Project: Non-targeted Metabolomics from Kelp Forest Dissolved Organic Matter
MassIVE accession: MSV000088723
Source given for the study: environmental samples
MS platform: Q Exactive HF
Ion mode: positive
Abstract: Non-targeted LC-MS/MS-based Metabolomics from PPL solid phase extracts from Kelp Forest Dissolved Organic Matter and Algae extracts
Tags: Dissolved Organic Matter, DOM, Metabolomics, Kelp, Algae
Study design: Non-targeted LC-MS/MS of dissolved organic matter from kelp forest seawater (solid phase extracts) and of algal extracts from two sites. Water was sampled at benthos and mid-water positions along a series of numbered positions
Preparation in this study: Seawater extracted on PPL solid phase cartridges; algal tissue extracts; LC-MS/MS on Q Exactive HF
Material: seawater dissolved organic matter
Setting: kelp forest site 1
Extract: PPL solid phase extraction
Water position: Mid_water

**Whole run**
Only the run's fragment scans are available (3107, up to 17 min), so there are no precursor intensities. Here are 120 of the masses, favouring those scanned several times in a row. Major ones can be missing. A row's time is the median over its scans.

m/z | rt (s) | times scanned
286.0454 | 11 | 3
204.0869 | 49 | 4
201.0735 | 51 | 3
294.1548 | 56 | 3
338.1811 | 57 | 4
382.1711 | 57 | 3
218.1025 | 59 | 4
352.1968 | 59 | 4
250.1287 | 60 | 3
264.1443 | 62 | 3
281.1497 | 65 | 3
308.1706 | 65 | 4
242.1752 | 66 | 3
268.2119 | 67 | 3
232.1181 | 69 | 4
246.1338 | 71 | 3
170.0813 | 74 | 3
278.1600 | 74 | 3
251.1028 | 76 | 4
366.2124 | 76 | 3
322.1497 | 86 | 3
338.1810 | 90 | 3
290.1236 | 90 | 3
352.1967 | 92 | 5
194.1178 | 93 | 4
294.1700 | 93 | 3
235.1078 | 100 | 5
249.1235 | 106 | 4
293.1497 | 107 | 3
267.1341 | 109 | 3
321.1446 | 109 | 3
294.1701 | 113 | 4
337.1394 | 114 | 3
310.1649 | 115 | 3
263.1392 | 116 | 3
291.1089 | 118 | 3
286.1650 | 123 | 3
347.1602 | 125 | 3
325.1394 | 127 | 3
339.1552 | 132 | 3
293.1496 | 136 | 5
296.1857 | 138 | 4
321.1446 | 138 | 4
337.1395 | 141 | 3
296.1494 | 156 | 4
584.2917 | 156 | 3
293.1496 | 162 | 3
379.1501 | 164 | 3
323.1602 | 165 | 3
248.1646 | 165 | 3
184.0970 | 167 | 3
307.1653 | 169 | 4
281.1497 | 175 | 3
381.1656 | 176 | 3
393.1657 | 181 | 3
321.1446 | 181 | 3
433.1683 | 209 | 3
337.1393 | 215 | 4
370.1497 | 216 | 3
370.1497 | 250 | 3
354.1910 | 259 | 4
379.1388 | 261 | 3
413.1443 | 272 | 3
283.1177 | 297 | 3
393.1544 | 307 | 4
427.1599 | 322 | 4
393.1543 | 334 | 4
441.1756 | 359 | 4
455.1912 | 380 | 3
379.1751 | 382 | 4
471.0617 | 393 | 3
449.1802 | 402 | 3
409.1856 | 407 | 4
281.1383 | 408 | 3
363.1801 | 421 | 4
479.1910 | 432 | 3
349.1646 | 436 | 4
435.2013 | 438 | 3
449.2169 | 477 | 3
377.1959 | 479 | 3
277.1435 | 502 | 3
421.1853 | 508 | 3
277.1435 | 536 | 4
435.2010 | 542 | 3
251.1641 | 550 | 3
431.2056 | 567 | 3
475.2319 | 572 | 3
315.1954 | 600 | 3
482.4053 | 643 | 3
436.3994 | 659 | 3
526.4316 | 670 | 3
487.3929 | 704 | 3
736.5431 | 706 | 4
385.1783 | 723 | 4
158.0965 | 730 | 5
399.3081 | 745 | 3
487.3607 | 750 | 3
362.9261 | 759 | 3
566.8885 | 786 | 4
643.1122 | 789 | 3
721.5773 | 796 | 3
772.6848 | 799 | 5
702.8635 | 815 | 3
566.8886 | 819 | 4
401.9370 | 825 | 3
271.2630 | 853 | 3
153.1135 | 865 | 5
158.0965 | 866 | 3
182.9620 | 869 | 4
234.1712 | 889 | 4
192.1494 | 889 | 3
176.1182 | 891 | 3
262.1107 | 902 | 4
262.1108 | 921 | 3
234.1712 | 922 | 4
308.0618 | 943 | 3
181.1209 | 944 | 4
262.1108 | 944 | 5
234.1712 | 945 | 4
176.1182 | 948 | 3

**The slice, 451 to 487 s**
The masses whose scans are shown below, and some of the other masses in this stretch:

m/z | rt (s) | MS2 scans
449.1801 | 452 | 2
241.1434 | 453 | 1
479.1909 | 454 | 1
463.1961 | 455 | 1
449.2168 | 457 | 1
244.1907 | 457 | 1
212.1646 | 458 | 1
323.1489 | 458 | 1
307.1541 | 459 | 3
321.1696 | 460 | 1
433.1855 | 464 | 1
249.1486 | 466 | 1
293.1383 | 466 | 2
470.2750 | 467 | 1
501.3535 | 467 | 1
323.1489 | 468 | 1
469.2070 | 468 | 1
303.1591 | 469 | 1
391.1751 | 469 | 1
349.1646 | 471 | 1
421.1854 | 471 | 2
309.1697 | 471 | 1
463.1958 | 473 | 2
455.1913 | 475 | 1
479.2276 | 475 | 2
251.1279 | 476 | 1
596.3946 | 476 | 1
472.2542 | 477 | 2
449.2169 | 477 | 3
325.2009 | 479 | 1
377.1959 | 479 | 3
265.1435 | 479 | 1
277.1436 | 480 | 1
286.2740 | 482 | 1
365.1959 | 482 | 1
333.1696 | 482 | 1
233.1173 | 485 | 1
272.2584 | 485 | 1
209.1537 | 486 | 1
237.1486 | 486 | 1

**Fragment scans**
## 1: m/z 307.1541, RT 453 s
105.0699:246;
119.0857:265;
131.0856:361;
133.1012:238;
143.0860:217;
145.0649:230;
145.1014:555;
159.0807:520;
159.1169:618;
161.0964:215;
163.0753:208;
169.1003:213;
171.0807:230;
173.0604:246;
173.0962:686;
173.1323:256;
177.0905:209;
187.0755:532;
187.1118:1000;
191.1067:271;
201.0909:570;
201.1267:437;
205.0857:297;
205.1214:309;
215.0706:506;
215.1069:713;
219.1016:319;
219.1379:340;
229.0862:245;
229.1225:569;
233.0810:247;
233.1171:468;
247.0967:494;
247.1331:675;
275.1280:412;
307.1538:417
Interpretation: Ion formula C17H23O5+; adduct and structure open. Confidence 1.00.
Assigned peaks:
m/z 307.1538 precursor
m/z 275.1280 C16H19O4+
m/z 247.1331 C15H19O3+
m/z 247.0967 C14H15O4+
m/z 233.1171 C14H17O3+
m/z 233.0810 C13H13O4+
m/z 229.1225 C15H17O2+
m/z 229.0862 C14H13O3+
m/z 219.1379 C14H19O2+
m/z 219.1016 C13H15O3+
m/z 215.1069 C14H15O2+
m/z 205.0857 C12H13O3+
m/z 201.0909 C13H13O2+
m/z 191.1067 C12H15O2+
m/z 187.1118 C13H15O+
m/z 187.0755 C12H11O2+
m/z 177.0905 C11H13O2+
m/z 173.1323 C13H17+
m/z 173.0962 C12H13O+
m/z 173.0604 C11H9O2+
m/z 171.0807 C12H11O+
m/z 163.0753 C10H11O2+
m/z 161.0964 C11H13O+
m/z 159.1169 C12H15+
m/z 159.0807 C11H11O+
m/z 145.1014 C11H13+
m/z 145.0649 C10H9O+
m/z 143.0860 C11H11+
m/z 133.1012 C10H13+
m/z 131.0856 C10H11+
m/z 119.0857 C9H11+
m/z 105.0699 C8H9+

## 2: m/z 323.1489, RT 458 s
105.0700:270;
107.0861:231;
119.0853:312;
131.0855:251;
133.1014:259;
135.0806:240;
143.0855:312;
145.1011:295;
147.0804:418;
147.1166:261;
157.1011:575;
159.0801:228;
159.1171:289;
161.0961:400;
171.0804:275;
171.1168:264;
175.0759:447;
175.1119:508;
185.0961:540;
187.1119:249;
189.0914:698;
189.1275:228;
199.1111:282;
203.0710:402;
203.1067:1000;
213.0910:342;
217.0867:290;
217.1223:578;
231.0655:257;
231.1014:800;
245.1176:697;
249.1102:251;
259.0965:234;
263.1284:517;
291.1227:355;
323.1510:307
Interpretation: Likely formula C17H22O6 ([M+H]+, ion C17H23O6+). Confidence 0.86.
Assigned peaks:
m/z 323.1510 precursor
m/z 291.1227 C16H19O5+
m/z 263.1284 C15H19O4+
m/z 259.0965 C15H15O4+
m/z 245.1176 C15H17O3+
m/z 231.1014 C14H15O3+
m/z 217.1223 C14H17O2+
m/z 217.0867 C13H13O3+
m/z 213.0910 C14H13O2+
m/z 203.1067 C13H15O2+
m/z 203.0710 C12H11O3+
m/z 199.1111 C14H15O+
m/z 189.1275 C13H17O+
m/z 189.0914 C12H13O2+
m/z 187.1119 C13H15O+
m/z 185.0961 C13H13O+
m/z 175.1119 C12H15O+
m/z 175.0759 C11H11O2+
m/z 171.1168 C13H15+
m/z 171.0804 C12H11O+
m/z 161.0961 C11H13O+
m/z 159.1171 C12H15+
m/z 159.0801 C11H11O+
m/z 157.1011 C12H13+
m/z 147.1166 C11H15+
m/z 147.0804 C10H11O+
m/z 145.1011 C11H13+
m/z 143.0855 C11H11+
m/z 135.0806 C9H11O+
m/z 133.1014 C10H13+
m/z 131.0855 C10H11+
m/z 119.0853 C9H11+
m/z 107.0861 C8H11+
m/z 105.0700 C8H9+

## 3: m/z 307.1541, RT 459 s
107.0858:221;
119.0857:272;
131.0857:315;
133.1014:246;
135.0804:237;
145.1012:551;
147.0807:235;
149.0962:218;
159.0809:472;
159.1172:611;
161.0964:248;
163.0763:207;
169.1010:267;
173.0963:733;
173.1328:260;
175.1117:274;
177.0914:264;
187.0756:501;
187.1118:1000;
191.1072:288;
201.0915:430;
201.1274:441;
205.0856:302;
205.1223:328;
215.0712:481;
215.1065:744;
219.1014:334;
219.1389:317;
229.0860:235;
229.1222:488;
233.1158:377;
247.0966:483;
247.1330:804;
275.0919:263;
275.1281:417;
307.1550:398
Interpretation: Ion formula C17H23O5+; adduct and structure open. Confidence 1.00.
Assigned peaks:
m/z 307.1550 precursor
m/z 275.1281 C16H19O4+
m/z 247.1330 C15H19O3+
m/z 247.0966 C14H15O4+
m/z 229.1222 C15H17O2+
m/z 229.0860 C14H13O3+
m/z 219.1389 C14H19O2+
m/z 219.1014 C13H15O3+
m/z 215.1065 C14H15O2+
m/z 205.1223 C13H17O2+
m/z 205.0856 C12H13O3+
m/z 201.1274 C14H17O+
m/z 201.0915 C13H13O2+
m/z 191.1072 C12H15O2+
m/z 187.1118 C13H15O+
m/z 187.0756 C12H11O2+
m/z 177.0914 C11H13O2+
m/z 175.1117 C12H15O+
m/z 173.1328 C13H17+
m/z 173.0963 C12H13O+
m/z 169.1010 C13H13+
m/z 163.0763 C10H11O2+
m/z 161.0964 C11H13O+
m/z 159.1172 C12H15+
m/z 159.0809 C11H11O+
m/z 149.0962 C10H13O+
m/z 147.0807 C10H11O+
m/z 145.1012 C11H13+
m/z 135.0804 C9H11O+
m/z 133.1014 C10H13+
m/z 131.0857 C10H11+
m/z 119.0857 C9H11+
m/z 107.0858 C8H11+

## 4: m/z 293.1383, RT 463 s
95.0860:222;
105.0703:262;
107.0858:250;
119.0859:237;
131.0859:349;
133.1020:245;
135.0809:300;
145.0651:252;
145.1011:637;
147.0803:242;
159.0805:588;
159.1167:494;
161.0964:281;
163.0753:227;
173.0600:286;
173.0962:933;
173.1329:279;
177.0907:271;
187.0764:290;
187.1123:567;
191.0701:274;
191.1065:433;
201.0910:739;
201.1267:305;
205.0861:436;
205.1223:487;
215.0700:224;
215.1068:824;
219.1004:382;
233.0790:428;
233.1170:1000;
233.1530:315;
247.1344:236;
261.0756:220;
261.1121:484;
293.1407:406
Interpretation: Ion formula C16H21O5+; adduct and structure open. Confidence 1.00.
Assigned peaks:
m/z 293.1407 precursor
m/z 261.1121 C15H17O4+
m/z 233.1170 C14H17O3+
m/z 215.1068 C14H15O2+
m/z 215.0700 C13H11O3+
m/z 205.1223 C13H17O2+
m/z 205.0861 C12H13O3+
m/z 201.1267 C14H17O+
m/z 201.0910 C13H13O2+
m/z 191.1065 C12H15O2+
m/z 191.0701 C11H11O3+
m/z 187.1123 C13H15O+
m/z 187.0764 C12H11O2+
m/z 177.0907 C11H13O2+
m/z 173.1329 C13H17+
m/z 173.0962 C12H13O+
m/z 173.0600 C11H9O2+
m/z 163.0753 C10H11O2+
m/z 161.0964 C11H13O+
m/z 159.1167 C12H15+
m/z 159.0805 C11H11O+
m/z 147.0803 C10H11O+
m/z 145.1011 C11H13+
m/z 145.0651 C10H9O+
m/z 135.0809 C9H11O+
m/z 133.1020 C10H13+
m/z 131.0859 C10H11+
m/z 119.0859 C9H11+
m/z 107.0858 C8H11+
m/z 105.0703 C8H9+
m/z 95.0860 C7H11+

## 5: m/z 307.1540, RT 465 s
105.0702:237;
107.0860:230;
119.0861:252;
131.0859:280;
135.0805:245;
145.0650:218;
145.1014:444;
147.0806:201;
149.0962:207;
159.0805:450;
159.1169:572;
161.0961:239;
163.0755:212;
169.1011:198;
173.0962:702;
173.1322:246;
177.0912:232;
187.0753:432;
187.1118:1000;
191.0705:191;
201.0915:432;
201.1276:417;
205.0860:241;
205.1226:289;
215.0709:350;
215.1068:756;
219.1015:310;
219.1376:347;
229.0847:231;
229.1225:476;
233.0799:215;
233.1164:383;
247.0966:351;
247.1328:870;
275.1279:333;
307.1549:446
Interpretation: Ion formula C17H23O5+; adduct and structure open. Confidence 1.00.
Assigned peaks:
m/z 307.1549 precursor
m/z 275.1279 C16H19O4+
m/z 247.1328 C15H19O3+
m/z 247.0966 C14H15O4+
m/z 229.1225 C15H17O2+
m/z 219.1376 C14H19O2+
m/z 219.1015 C13H15O3+
m/z 215.1068 C14H15O2+
m/z 205.1226 C13H17O2+
m/z 205.0860 C12H13O3+
m/z 201.1276 C14H17O+
m/z 201.0915 C13H13O2+
m/z 191.0705 C11H11O3+
m/z 187.1118 C13H15O+
m/z 187.0753 C12H11O2+
m/z 177.0912 C11H13O2+
m/z 173.1322 C13H17+
m/z 173.0962 C12H13O+
m/z 169.1011 C13H13+
m/z 163.0755 C10H11O2+
m/z 161.0961 C11H13O+
m/z 159.1169 C12H15+
m/z 159.0805 C11H11O+
m/z 149.0962 C10H13O+
m/z 147.0806 C10H11O+
m/z 145.1014 C11H13+
m/z 145.0650 C10H9O+
m/z 135.0805 C9H11O+
m/z 131.0859 C10H11+
m/z 119.0861 C9H11+
m/z 107.0860 C8H11+
m/z 105.0702 C8H9+

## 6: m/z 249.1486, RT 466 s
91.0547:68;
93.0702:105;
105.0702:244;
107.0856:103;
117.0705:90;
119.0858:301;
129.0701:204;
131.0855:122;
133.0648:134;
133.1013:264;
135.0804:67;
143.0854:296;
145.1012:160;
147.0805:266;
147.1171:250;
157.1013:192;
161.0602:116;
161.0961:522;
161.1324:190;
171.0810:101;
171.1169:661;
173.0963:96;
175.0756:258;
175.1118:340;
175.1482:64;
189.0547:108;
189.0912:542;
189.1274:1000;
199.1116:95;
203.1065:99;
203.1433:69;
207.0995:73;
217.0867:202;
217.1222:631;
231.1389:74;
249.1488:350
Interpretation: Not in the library, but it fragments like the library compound (CC1C(=O)OC2C1CCC1(C)C(=O)C(=O)C(O)C(C)C21) offset by -31.9898 = -O2. (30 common, 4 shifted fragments) That gives C15H20O3 ([M+H]+). Treat the relationship as a lead only.
Assigned peaks:
m/z 249.1488 precursor
m/z 231.1389 C15H19O2+
m/z 217.1222 C14H17O2+
m/z 203.1433 C14H19O+
m/z 199.1116 C14H15O+
m/z 189.1274 C13H17O+
m/z 189.0912 C12H13O2+
m/z 175.1482 C13H19+
m/z 175.1118 C12H15O+
m/z 175.0756 C11H11O2+
m/z 173.0963 C12H13O+
m/z 171.1169 C13H15+
m/z 171.0810 C12H11O+
m/z 161.1324 C12H17+
m/z 161.0961 C11H13O+
m/z 157.1013 C12H13+
m/z 147.1171 C11H15+
m/z 147.0805 C10H11O+
m/z 145.1012 C11H13+
m/z 143.0854 C11H11+
m/z 135.0804 C9H11O+
m/z 133.1013 C10H13+
m/z 131.0855 C10H11+
m/z 129.0701 C10H9+
m/z 119.0858 C9H11+
m/z 107.0856 C8H11+
m/z 105.0702 C8H9+
m/z 93.0702 C7H9+
m/z 91.0547 C7H7+

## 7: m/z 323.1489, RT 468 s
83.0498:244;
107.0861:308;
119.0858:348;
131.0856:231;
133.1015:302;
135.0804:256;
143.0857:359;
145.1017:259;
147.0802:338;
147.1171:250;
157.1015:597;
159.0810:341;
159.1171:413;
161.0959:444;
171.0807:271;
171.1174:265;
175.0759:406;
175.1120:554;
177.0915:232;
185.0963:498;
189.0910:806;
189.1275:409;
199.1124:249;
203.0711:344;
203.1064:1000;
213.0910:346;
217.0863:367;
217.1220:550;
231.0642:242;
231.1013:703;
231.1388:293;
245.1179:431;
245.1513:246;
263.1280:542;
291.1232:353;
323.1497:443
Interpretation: Likely formula C17H22O6 ([M+H]+, ion C17H23O6+). Confidence 0.91.
Assigned peaks:
m/z 323.1497 precursor
m/z 291.1232 C16H19O5+
m/z 263.1280 C15H19O4+
m/z 245.1179 C15H17O3+
m/z 231.1388 C15H19O2+
m/z 231.1013 C14H15O3+
m/z 217.1220 C14H17O2+
m/z 217.0863 C13H13O3+
m/z 213.0910 C14H13O2+
m/z 203.1064 C13H15O2+
m/z 203.0711 C12H11O3+
m/z 199.1124 C14H15O+
m/z 189.1275 C13H17O+
m/z 189.0910 C12H13O2+
m/z 185.0963 C13H13O+
m/z 177.0915 C11H13O2+
m/z 175.1120 C12H15O+
m/z 175.0759 C11H11O2+
m/z 171.1174 C13H15+
m/z 171.0807 C12H11O+
m/z 161.0959 C11H13O+
m/z 159.1171 C12H15+
m/z 159.0810 C11H11O+
m/z 157.1015 C12H13+
m/z 147.1171 C11H15+
m/z 147.0802 C10H11O+
m/z 145.1017 C11H13+
m/z 143.0857 C11H11+
m/z 135.0804 C9H11O+
m/z 133.1015 C10H13+
m/z 131.0856 C10H11+
m/z 119.0858 C9H11+
m/z 107.0861 C8H11+
m/z 83.0498 C5H7O+

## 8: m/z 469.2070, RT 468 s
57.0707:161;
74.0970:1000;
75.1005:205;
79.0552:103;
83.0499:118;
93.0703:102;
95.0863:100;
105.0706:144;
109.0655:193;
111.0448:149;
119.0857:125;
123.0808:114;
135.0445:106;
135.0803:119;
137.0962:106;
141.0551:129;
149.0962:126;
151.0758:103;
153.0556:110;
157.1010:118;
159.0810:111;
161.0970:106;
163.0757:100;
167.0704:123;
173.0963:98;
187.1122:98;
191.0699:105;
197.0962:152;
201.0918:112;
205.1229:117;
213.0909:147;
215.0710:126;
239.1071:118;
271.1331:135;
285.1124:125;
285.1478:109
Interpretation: Tentative composition C23H33O10+. Confidence 0.54.
Assigned peaks:
m/z 271.1331 C17H19O3+
m/z 239.1071 C16H15O2+
m/z 215.0710 C13H11O3+
m/z 213.0909 C14H13O2+
m/z 205.1229 C13H17O2+
m/z 201.0918 C13H13O2+
m/z 197.0962 C14H13O+
m/z 191.0699 C11H11O3+
m/z 187.1122 C13H15O+
m/z 173.0963 C12H13O+
m/z 167.0704 C9H11O3+
m/z 163.0757 C10H11O2+
m/z 161.0970 C11H13O+
m/z 159.0810 C11H11O+
m/z 157.1010 C12H13+
m/z 153.0556 C8H9O3+
m/z 151.0758 C9H11O2+
m/z 149.0962 C10H13O+
m/z 141.0551 C7H9O3+
m/z 137.0962 C9H13O+
m/z 135.0803 C9H11O+
m/z 135.0445 C8H7O2+
m/z 123.0808 C8H11O+
m/z 119.0857 C9H11+
m/z 111.0448 C6H7O2+
m/z 109.0655 C7H9O+
m/z 105.0706 C8H9+
m/z 95.0863 C7H11+
m/z 93.0703 C7H9+
m/z 83.0499 C5H7O+
m/z 79.0552 C6H7+
m/z 57.0707 C4H9+

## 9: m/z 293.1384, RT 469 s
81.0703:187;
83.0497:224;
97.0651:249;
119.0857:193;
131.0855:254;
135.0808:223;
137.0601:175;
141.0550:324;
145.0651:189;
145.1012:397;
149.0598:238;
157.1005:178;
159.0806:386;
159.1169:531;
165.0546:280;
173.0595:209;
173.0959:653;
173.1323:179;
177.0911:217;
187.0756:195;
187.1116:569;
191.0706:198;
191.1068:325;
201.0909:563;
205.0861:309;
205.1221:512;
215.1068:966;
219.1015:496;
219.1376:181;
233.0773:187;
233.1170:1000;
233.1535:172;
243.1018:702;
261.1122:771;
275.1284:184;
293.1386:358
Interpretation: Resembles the [M+H-2H2O]+ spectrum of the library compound (COC(=O)C1=CC(O)C23OOC1CC2(C)CCC3C(C)C, m/z 261.1485); the precursor differs by +O2. 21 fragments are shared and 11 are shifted. Ion formula C16H21O5+. Treat the relationship as a lead only.
Assigned peaks:
m/z 293.1386 precursor
m/z 275.1284 C16H19O4+
m/z 261.1122 C15H17O4+
m/z 243.1018 C15H15O3+
m/z 233.1170 C14H17O3+
m/z 219.1015 C13H15O3+
m/z 215.1068 C14H15O2+
m/z 205.1221 C13H17O2+
m/z 205.0861 C12H13O3+
m/z 191.1068 C12H15O2+
m/z 191.0706 C11H11O3+
m/z 187.1116 C13H15O+
m/z 187.0756 C12H11O2+
m/z 177.0911 C11H13O2+
m/z 173.1323 C13H17+
m/z 173.0959 C12H13O+
m/z 173.0595 C11H9O2+
m/z 165.0546 C9H9O3+
m/z 159.1169 C12H15+
m/z 159.0806 C11H11O+
m/z 157.1005 C12H13+
m/z 149.0598 C9H9O2+
m/z 145.1012 C11H13+
m/z 145.0651 C10H9O+
m/z 141.0550 C7H9O3+
m/z 137.0601 C8H9O2+
m/z 135.0808 C9H11O+
m/z 131.0855 C10H11+
m/z 119.0857 C9H11+
m/z 81.0703 C6H9+

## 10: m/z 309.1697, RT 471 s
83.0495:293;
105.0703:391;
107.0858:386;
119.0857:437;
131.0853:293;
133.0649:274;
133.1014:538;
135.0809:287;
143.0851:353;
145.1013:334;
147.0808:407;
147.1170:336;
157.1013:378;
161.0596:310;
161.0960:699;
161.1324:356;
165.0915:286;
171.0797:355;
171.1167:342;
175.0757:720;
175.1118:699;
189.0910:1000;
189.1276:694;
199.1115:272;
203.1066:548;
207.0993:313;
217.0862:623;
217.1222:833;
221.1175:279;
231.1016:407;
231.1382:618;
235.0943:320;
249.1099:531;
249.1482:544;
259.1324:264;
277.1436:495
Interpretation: Ion formula C17H25O5+; adduct and structure open. Confidence 1.00.
Assigned peaks:
m/z 277.1436 C16H21O4+
m/z 259.1324 C16H19O3+
m/z 249.1482 C15H21O3+
m/z 231.1382 C15H19O2+
m/z 231.1016 C14H15O3+
m/z 221.1175 C13H17O3+
m/z 217.1222 C14H17O2+
m/z 203.1066 C13H15O2+
m/z 199.1115 C14H15O+
m/z 189.1276 C13H17O+
m/z 189.0910 C12H13O2+
m/z 175.1118 C12H15O+
m/z 175.0757 C11H11O2+
m/z 171.1167 C13H15+
m/z 165.0915 C10H13O2+
m/z 161.1324 C12H17+
m/z 161.0960 C11H13O+
m/z 161.0596 C10H9O2+
m/z 157.1013 C12H13+
m/z 147.1170 C11H15+
m/z 147.0808 C10H11O+
m/z 145.1013 C11H13+
m/z 143.0851 C11H11+
m/z 135.0809 C9H11O+
m/z 133.1014 C10H13+
m/z 133.0649 C9H9O+
m/z 131.0853 C10H11+
m/z 119.0857 C9H11+
m/z 107.0858 C8H11+
m/z 105.0703 C8H9+
m/z 83.0495 C5H7O+

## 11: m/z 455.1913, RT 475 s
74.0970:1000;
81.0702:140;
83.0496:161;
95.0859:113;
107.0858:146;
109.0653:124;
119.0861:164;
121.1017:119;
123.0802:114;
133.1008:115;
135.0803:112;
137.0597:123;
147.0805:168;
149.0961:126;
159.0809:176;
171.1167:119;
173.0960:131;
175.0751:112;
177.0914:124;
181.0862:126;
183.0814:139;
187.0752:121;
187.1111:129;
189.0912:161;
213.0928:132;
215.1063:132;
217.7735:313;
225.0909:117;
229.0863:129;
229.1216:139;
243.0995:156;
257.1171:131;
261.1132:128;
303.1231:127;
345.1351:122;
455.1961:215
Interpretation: Tentative composition C22H31O10+. Confidence 0.57.
Assigned peaks:
m/z 455.1961 precursor
m/z 303.1231 C17H19O5+
m/z 261.1132 C15H17O4+
m/z 257.1171 C16H17O3+
m/z 229.0863 C14H13O3+
m/z 225.0909 C15H13O2+
m/z 215.1063 C14H15O2+
m/z 189.0912 C12H13O2+
m/z 187.1111 C13H15O+
m/z 187.0752 C12H11O2+
m/z 183.0814 C13H11O+
m/z 181.0862 C10H13O3+
m/z 177.0914 C11H13O2+
m/z 175.0751 C11H11O2+
m/z 173.0960 C12H13O+
m/z 171.1167 C13H15+
m/z 159.0809 C11H11O+
m/z 149.0961 C10H13O+
m/z 147.0805 C10H11O+
m/z 137.0597 C8H9O2+
m/z 135.0803 C9H11O+
m/z 133.1008 C10H13+
m/z 123.0802 C8H11O+
m/z 121.1017 C9H13+
m/z 119.0861 C9H11+
m/z 109.0653 C7H9O+
m/z 107.0858 C8H11+
m/z 95.0859 C7H11+
m/z 83.0496 C5H7O+
m/z 81.0702 C6H9+

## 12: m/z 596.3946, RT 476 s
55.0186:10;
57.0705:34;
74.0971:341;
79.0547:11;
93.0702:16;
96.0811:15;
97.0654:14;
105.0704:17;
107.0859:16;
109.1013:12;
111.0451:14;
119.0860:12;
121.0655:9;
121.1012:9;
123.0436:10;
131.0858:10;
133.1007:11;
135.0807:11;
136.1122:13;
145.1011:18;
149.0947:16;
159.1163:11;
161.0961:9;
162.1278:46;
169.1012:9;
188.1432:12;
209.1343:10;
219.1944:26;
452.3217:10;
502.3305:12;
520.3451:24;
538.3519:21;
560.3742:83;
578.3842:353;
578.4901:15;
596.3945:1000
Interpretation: Ion formula C36H54NO6+; adduct and structure open. Confidence 0.96.
Assigned peaks:
m/z 596.3945 precursor
m/z 578.3842 C36H52NO5+
m/z 560.3742 C36H50NO4+
m/z 162.1278 C11H16N+
m/z 145.1011 C11H13+
m/z 107.0859 C8H11+
m/z 105.0704 C8H9+
m/z 96.0811 C6H10N+
m/z 93.0702 C7H9+
m/z 74.0971 C4H12N+
m/z 57.0705 C4H9+

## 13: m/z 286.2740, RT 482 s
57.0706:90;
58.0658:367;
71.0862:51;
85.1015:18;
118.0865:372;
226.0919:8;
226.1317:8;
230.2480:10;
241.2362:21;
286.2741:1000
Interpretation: Ion formula C17H36NO2+; adduct and structure open. Confidence 1.00.
Assigned peaks:
m/z 286.2741 precursor
m/z 118.0865 C5H12NO2+
m/z 85.1015 C6H13+
m/z 71.0862 C5H11+
m/z 58.0658 C3H8N+
m/z 57.0706 C4H9+
Candidates for C17H36NO2 [M]+, with the chance of each:
2-carboxyethyl-dodecyl-dimethylazanium, CCCCCCCCCCCC[N+](C)(C)CCC(=O)O 43%
not listed 57%

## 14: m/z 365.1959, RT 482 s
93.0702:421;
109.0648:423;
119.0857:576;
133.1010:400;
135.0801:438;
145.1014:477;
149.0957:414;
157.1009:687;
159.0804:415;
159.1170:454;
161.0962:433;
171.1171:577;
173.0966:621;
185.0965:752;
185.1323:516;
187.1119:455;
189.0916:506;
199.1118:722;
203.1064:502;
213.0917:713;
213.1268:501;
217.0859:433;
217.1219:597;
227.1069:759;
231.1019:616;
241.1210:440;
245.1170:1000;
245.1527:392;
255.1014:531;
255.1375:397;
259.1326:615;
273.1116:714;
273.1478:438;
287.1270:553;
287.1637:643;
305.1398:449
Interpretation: Ion formula C20H29O6+; adduct and structure open. Confidence 1.00.
Assigned peaks:
m/z 305.1398 C17H21O5+
m/z 287.1637 C18H23O3+
m/z 259.1326 C16H19O3+
m/z 255.1375 C17H19O2+
m/z 245.1170 C15H17O3+
m/z 231.1019 C14H15O3+
m/z 217.1219 C14H17O2+
m/z 217.0859 C13H13O3+
m/z 213.1268 C15H17O+
m/z 203.1064 C13H15O2+
m/z 199.1118 C14H15O+
m/z 189.0916 C12H13O2+
m/z 187.1119 C13H15O+
m/z 185.1323 C14H17+
m/z 185.0965 C13H13O+
m/z 173.0966 C12H13O+
m/z 171.1171 C13H15+
m/z 161.0962 C11H13O+
m/z 159.1170 C12H15+
m/z 159.0804 C11H11O+
m/z 157.1009 C12H13+
m/z 149.0957 C10H13O+
m/z 145.1014 C11H13+
m/z 135.0801 C9H11O+
m/z 133.1010 C10H13+
m/z 119.0857 C9H11+
m/z 109.0648 C7H9O+
m/z 93.0702 C7H9+

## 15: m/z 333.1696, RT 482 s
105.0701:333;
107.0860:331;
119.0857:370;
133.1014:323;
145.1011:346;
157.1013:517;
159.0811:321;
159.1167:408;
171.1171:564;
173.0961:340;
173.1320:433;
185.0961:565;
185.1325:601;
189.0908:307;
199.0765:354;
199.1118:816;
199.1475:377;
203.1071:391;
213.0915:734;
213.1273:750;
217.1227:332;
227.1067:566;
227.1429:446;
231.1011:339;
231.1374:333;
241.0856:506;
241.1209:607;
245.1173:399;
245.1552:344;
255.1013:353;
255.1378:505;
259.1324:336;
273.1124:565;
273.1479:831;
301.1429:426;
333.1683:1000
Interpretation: Ion formula C19H25O5+; adduct and structure open. Confidence 1.00.
Assigned peaks:
m/z 333.1683 precursor
m/z 273.1124 C16H17O4+
m/z 259.1324 C16H19O3+
m/z 255.1378 C17H19O2+
m/z 255.1013 C16H15O3+
m/z 245.1173 C15H17O3+
m/z 231.1374 C15H19O2+
m/z 231.1011 C14H15O3+
m/z 227.1429 C16H19O+
m/z 227.1067 C15H15O2+
m/z 217.1227 C14H17O2+
m/z 213.1273 C15H17O+
m/z 213.0915 C14H13O2+
m/z 203.1071 C13H15O2+
m/z 199.1475 C15H19+
m/z 199.1118 C14H15O+
m/z 199.0765 C13H11O2+
m/z 189.0908 C12H13O2+
m/z 185.1325 C14H17+
m/z 185.0961 C13H13O+
m/z 173.1320 C13H17+
m/z 173.0961 C12H13O+
m/z 171.1171 C13H15+
m/z 159.1167 C12H15+
m/z 159.0811 C11H11O+
m/z 157.1013 C12H13+
m/z 145.1011 C11H13+
m/z 133.1014 C10H13+
m/z 119.0857 C9H11+
m/z 107.0860 C8H11+
m/z 105.0701 C8H9+

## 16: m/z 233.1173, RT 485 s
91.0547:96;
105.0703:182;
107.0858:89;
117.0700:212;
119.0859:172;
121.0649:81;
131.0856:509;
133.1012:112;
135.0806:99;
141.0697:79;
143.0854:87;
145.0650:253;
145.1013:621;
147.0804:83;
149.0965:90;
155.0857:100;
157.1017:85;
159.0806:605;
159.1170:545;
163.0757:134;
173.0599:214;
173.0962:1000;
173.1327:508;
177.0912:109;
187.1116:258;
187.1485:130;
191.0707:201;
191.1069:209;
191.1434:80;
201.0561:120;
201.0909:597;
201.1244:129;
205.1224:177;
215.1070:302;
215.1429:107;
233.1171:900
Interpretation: Ion formula C14H17O3+; adduct and structure open. Confidence 1.00.
Assigned peaks:
m/z 233.1171 precursor
m/z 215.1070 C14H15O2+
m/z 205.1224 C13H17O2+
m/z 201.0909 C13H13O2+
m/z 191.1069 C12H15O2+
m/z 191.0707 C11H11O3+
m/z 187.1116 C13H15O+
m/z 177.0912 C11H13O2+
m/z 173.0962 C12H13O+
m/z 173.0599 C11H9O2+
m/z 163.0757 C10H11O2+
m/z 159.1170 C12H15+
m/z 159.0806 C11H11O+
m/z 157.1017 C12H13+
m/z 155.0857 C12H11+
m/z 149.0965 C10H13O+
m/z 147.0804 C10H11O+
m/z 145.1013 C11H13+
m/z 145.0650 C10H9O+
m/z 143.0854 C11H11+
m/z 141.0697 C11H9+
m/z 135.0806 C9H11O+
m/z 133.1012 C10H13+
m/z 131.0856 C10H11+
m/z 121.0649 C8H9O+
m/z 119.0859 C9H11+
m/z 117.0700 C9H9+
m/z 107.0858 C8H11+
m/z 105.0703 C8H9+
m/z 91.0547 C7H7+

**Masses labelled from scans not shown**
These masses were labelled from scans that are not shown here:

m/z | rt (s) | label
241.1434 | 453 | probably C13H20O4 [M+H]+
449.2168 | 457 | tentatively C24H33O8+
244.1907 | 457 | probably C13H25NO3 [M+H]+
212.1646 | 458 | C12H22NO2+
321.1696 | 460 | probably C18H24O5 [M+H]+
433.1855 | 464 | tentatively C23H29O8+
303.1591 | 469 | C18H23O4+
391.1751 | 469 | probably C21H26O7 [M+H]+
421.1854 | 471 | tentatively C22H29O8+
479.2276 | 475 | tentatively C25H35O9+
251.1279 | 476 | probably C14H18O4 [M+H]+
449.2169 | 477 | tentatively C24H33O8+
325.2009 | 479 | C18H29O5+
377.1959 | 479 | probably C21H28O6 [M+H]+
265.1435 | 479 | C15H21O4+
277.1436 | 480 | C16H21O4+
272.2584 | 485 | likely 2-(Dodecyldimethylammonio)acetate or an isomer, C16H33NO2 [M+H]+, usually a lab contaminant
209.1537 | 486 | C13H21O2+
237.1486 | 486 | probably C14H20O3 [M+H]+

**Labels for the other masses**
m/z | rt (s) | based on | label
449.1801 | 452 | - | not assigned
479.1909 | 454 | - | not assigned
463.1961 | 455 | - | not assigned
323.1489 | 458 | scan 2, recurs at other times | probably C17H22O6 [M+H]+ (perhaps background, or a peak's tail)
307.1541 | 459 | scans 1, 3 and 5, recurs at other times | C17H23O5+ (perhaps background, or a peak's tail)
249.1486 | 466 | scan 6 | probably C15H20O3 [M+H]+
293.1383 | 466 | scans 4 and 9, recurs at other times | C16H21O5+ (perhaps background, or a peak's tail)
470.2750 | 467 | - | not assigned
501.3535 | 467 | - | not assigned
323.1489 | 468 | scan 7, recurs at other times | probably C17H22O6 [M+H]+ (perhaps background, or a peak's tail)
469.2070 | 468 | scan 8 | tentatively C23H33O10+
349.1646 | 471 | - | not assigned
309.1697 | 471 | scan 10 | C17H25O5+
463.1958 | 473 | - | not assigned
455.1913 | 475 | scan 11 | tentatively C22H31O10+
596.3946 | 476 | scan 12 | C36H54NO6+
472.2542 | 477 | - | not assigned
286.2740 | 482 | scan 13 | C17H36NO2+
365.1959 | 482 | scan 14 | C20H29O6+
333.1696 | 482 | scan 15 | C19H25O5+
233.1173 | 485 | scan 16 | C14H17O3+